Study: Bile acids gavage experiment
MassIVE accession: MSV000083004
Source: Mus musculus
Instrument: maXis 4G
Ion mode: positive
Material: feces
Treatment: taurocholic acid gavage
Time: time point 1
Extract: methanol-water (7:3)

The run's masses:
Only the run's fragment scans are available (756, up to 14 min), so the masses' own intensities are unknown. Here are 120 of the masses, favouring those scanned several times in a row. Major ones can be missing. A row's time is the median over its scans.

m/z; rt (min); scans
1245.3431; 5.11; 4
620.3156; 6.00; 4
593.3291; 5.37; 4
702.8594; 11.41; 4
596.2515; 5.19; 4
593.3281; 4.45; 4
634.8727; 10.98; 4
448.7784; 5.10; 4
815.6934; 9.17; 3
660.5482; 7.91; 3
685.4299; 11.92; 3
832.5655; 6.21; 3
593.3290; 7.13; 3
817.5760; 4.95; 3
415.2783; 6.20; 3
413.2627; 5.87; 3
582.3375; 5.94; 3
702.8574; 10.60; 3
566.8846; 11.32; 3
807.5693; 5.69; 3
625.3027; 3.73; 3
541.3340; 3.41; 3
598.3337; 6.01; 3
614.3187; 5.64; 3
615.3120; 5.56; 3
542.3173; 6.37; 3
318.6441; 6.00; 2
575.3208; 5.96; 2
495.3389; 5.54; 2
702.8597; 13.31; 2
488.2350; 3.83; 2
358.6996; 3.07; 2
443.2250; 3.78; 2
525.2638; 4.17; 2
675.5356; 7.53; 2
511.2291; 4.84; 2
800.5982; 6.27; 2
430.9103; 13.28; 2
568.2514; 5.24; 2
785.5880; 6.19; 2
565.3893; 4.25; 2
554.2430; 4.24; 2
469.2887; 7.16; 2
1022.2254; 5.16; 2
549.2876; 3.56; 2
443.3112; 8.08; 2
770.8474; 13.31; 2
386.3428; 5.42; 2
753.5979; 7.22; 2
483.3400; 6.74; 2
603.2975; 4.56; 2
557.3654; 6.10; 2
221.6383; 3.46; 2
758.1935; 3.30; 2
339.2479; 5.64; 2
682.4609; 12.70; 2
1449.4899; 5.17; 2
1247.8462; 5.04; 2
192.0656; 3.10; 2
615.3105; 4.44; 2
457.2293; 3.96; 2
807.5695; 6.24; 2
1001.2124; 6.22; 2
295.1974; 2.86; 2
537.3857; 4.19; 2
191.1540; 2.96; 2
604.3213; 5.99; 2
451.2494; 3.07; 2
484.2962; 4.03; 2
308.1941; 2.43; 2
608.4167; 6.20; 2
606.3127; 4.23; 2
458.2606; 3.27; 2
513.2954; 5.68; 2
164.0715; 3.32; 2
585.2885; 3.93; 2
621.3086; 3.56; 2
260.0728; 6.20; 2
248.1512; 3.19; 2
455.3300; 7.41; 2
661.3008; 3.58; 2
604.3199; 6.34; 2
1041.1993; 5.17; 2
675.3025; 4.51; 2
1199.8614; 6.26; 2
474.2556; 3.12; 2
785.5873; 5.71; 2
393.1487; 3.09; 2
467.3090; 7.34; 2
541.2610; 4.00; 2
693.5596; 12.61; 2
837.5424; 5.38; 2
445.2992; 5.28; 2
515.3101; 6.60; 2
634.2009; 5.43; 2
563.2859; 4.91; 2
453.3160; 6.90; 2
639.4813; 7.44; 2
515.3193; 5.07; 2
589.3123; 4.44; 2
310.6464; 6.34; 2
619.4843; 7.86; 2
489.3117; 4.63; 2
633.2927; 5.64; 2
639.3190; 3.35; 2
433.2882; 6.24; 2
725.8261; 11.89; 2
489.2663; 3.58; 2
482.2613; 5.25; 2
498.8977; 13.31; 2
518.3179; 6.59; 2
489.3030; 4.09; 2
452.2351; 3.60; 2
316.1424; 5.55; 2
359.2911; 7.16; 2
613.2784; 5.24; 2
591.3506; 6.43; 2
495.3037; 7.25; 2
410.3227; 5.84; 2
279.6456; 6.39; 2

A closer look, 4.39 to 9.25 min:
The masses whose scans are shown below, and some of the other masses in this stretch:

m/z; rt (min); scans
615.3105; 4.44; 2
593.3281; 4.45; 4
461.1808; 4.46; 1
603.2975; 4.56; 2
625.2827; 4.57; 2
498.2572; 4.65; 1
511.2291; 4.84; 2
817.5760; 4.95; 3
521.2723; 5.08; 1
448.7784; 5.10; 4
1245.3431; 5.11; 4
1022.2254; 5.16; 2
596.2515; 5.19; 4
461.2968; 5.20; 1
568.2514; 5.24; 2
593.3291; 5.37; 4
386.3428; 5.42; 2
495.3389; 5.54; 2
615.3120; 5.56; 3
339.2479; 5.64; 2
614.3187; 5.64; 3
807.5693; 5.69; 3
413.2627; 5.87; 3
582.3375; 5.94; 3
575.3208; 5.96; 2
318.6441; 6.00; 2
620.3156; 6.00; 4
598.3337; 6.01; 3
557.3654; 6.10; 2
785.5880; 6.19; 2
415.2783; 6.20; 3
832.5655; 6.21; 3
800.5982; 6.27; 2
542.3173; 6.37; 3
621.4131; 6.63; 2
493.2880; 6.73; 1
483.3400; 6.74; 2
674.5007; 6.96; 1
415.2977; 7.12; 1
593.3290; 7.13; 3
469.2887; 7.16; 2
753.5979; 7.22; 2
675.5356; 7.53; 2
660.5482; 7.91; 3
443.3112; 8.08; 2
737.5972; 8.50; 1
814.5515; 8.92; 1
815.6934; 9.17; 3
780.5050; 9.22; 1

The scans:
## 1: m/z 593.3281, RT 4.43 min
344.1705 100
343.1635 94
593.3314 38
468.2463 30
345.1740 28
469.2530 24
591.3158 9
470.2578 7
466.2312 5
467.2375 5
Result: C33H45N4O6+; most likely C33H44N4O6 as [M+H]+. No structure assigned. (p = 0.88).
Chance of each structure for C33H44N4O6 [M+H]+: CCC1=C(C)C(=O)NC1CC1=NC(=Cc2[nH]c(CC3NC(=O)C(CC)C3C)c(C)c2CCC(=O)O)C(CCC(=O)O)=C1C (in silico): 0.12 | CCC=C(C)C(Cc1[nH]c(C=C2N=C(CC3NC(=O)C(C)=C3CC)C(C)=C2CCC(=O)O)c(CCC(=O)O)c1C)NC=O: 0.04 | other: 0.84
Annotated peaks: m/z 344.1705 C14H24N4O6+• | m/z 466.2312 C26H32N3O5+ | m/z 593.3314 C33H45N4O6+ precursor

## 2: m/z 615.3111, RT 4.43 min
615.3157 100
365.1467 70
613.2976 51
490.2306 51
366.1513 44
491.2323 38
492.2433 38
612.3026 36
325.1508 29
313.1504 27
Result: Comes out with scan 1, and the two masses fit one molecule, C33H44N4O6, as [M+H]+ there and [M+Na]+ here. [M+Na]+ of C33H44N4O6; best candidate, uncertain: Urobilinogen, CCC1=C(C)C(Cc2[nH]c(Cc3[nH]c(CC4NC(=O)C(C)=C4CC)c(C)c3CCC(=O)O)c(CCC(=O)O)c2C)NC1=O. (p = 0.59).
Chance of each structure for C33H44N4O6 [M+Na]+: Urobilinogen, CCC1=C(C)C(Cc2[nH]c(Cc3[nH]c(CC4NC(=O)C(C)=C4CC)c(C)c3CCC(=O)O)c(CCC(=O)O)c2C)NC1=O: 0.59 | CCC1=C(C)C(Cc2[nH]c(Cc3[nH]c(CC4NC(=O)C(CC)=C4C)c(C)c3CCC(=O)O)c(CCC(=O)O)c2C)NC1=O: 0.05 | other: 0.36
Annotated peaks: m/z 490.2306 C26H33N3NaO5+ | m/z 492.2433 C32H32N2O3+• | m/z 615.3157 C33H44N4NaO6+ precursor

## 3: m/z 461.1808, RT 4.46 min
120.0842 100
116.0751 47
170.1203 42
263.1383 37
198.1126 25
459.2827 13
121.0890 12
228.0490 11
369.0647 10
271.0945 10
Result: Unassigned.

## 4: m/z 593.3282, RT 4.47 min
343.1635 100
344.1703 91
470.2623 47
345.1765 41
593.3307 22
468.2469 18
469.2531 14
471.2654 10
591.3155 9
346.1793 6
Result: Elutes with scan 2, and the two masses fit one molecule, C33H44N4O6, as [M+Na]+ there and [M+H]+ here. So this ion is probably C33H45N4O6+.
Chance of each structure for C33H44N4O6 [M+H]+: CCC1=C(C)C(=O)NC1CC1=NC(=Cc2[nH]c(CC3NC(=O)C(CC)C3C)c(C)c2CCC(=O)O)C(CCC(=O)O)=C1C (in silico): 0.12 | CCC=C(C)C(Cc1[nH]c(C=C2N=C(CC3NC(=O)C(C)=C3CC)C(C)=C2CCC(=O)O)c(CCC(=O)O)c1C)NC=O: 0.04 | other: 0.84
Annotated peaks: m/z 344.1703 C14H24N4O6+• | m/z 468.2469 C26H34N3O5+ | m/z 470.2623 C26H36N3O5+ | m/z 593.3307 C33H45N4O6+ precursor

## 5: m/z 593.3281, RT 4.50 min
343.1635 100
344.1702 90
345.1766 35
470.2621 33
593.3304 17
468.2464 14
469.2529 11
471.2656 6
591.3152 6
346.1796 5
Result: Comes out with scan 2, and the two masses fit one molecule, C33H44N4O6, as [M+Na]+ there and [M+H]+ here. The ion is then C33H45N4O6+.
Chance of each structure for C33H44N4O6 [M+H]+: CCC1=C(C)C(=O)NC1CC1=NC(=Cc2[nH]c(CC3NC(=O)C(CC)C3C)c(C)c2CCC(=O)O)C(CCC(=O)O)=C1C (in silico): 0.12 | CCC=C(C)C(Cc1[nH]c(C=C2N=C(CC3NC(=O)C(C)=C3CC)C(C)=C2CCC(=O)O)c(CCC(=O)O)c1C)NC=O: 0.04 | other: 0.84
Annotated peaks: m/z 344.1702 C14H24N4O6+• | m/z 345.1766 C14H25N4O6+ | m/z 593.3304 C33H45N4O6+ precursor

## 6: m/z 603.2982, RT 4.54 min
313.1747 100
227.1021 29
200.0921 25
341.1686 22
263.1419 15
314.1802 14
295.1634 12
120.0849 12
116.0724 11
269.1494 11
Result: C30H43N4O9+; most likely C30H42N4O9 as [M+H]+. No structure assigned. This scan alone may not settle the call. (p = 0.88).
Annotated peaks: m/z 200.0921 C9H14NO4+ | m/z 227.1021 C10H15N2O4+ | m/z 269.1494 C13H21N2O4+ | m/z 313.1747 C15H25N2O5+

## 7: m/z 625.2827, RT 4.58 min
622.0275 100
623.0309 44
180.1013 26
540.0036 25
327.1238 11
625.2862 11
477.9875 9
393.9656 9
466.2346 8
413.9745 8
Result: Elutes with scan 6, and together they fit one molecule, C30H42N4O9, as [M+H]+ there and [M+Na]+ here. The ion is then C30H42N4NaO9+.

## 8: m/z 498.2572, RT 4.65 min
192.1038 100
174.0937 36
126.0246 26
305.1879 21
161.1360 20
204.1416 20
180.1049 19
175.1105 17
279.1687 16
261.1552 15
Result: Unassigned.

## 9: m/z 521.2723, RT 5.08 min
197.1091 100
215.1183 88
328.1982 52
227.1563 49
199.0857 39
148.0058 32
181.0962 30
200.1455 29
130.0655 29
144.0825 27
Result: Small ions: 130.0655 C9H8N+. Commonly read as 130.0655 (indole methylene), though other structures fit.

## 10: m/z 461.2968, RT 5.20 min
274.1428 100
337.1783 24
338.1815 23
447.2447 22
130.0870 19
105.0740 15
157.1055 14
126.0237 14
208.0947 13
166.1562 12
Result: Tentative composition C26H41N2O5+.

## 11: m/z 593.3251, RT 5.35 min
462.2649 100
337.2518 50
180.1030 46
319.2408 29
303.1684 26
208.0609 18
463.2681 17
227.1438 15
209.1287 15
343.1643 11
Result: Tentative composition C33H45N4O6+. This scan alone may not settle the call. (p = 0.73).
Chance of each structure for C33H44N4O6 [M+H]+: Urobilinogen, CCC1=C(C)C(Cc2[nH]c(Cc3[nH]c(CC4NC(=O)C(C)=C4CC)c(C)c3CCC(=O)O)c(CCC(=O)O)c2C)NC1=O: 0.29 | other: 0.71
Annotated peaks: m/z 180.1030 C10H14NO2+ | m/z 208.0609 C10H10NO4+ | m/z 209.1287 C11H17N2O2+ | m/z 227.1438 C16H19O+ | m/z 462.2649 C29H36NO4+

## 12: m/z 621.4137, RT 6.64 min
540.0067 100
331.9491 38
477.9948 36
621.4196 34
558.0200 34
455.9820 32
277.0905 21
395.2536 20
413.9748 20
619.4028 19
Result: Tentative composition C30H62NaO11+. This ion alone may not settle the call. Much of the strong signal is not assigned to this ion.

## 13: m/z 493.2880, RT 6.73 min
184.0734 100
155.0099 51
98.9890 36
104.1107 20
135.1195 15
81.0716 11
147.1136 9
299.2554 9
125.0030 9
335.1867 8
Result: Unassigned.

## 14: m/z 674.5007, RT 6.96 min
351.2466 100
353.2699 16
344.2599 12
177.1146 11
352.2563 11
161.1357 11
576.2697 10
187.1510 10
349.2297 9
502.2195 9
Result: Not annotated.

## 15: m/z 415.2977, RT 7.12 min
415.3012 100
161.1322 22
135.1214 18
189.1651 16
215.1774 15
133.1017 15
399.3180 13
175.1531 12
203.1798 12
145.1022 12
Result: Small ions: 161.1322 C12H17+, 145.1022 C11H13+, 133.1017 C10H13+.

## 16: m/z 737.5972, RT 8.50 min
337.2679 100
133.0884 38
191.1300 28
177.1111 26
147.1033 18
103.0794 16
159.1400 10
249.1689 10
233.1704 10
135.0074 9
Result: Unassigned.

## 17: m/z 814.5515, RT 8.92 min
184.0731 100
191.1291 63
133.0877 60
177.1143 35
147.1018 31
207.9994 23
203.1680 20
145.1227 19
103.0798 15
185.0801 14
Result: Tentative composition C42H82NNaO10P+. (p = 0.54).
Annotated peaks: m/z 145.1227 C8H17O2+ | m/z 147.1018 C7H15O3+ | m/z 191.1291 C9H19O4+ | m/z 203.1680 C14H21N+•

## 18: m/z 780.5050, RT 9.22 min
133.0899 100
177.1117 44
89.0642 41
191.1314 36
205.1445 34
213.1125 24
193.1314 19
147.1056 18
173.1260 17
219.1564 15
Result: Tentative composition C41H76NNaO9P+.
Annotated peaks: m/z 133.0899 C9H11N+• | m/z 147.1056 C10H13N+• | m/z 191.1314 C12H17NO+• | m/z 205.1445 C10H21O4+ | m/z 213.1125 C11H17O4+

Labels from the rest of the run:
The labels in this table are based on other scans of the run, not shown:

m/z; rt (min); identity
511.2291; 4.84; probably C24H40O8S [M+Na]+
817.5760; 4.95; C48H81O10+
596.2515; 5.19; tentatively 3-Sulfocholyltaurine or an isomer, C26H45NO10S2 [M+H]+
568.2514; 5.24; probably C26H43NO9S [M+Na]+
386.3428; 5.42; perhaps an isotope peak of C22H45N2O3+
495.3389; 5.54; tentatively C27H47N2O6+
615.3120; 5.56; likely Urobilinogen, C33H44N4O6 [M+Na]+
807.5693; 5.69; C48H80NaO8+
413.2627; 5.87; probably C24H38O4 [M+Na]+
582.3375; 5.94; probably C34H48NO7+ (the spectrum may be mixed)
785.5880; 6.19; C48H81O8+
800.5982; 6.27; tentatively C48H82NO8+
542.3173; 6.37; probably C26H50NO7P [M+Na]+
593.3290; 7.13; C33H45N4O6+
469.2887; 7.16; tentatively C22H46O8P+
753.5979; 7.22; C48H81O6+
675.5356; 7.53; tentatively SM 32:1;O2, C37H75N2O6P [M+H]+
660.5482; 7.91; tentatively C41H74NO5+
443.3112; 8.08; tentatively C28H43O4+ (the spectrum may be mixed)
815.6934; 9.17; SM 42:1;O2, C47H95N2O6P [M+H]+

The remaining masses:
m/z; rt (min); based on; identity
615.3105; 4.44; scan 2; tentatively Urobilinogen, C33H44N4O6 [M+Na]+
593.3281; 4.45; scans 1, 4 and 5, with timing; probably [M+H]+ of the molecule that gives 615.3105 (tentatively Urobilinogen)
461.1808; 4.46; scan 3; unknown
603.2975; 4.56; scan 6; probably C30H42N4O9 [M+H]+
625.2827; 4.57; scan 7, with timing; probably [M+Na]+ of the molecule that gives 603.2975 (C30H42N4O9)
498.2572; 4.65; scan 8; unknown
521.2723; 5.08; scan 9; unknown
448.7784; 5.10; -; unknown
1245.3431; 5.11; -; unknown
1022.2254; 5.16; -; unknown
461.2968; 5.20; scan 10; tentatively C26H41N2O5+
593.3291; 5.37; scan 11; tentatively C33H45N4O6+
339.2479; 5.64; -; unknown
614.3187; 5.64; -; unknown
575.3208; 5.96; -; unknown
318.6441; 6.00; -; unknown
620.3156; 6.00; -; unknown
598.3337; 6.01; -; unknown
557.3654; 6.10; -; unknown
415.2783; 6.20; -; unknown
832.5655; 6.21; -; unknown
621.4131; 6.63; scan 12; tentatively C30H62NaO11+ (the spectrum may be mixed)
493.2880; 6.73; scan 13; unknown
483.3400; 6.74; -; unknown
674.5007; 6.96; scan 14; unknown
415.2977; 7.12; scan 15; unknown
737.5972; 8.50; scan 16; unknown
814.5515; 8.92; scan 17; tentatively C42H82NNaO10P+
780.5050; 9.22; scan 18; tentatively C41H76NNaO9P+

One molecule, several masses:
- At 4.44 min, 2 masses probably come from one molecule, tentatively Urobilinogen (C33H44N4O6): 615.3105 [M+Na]+ and 593.3281 [M+H]+.
- At 4.56 min, 2 masses probably come from one molecule, C30H42N4O9: 603.2975 [M+H]+ and 625.2827 [M+Na]+.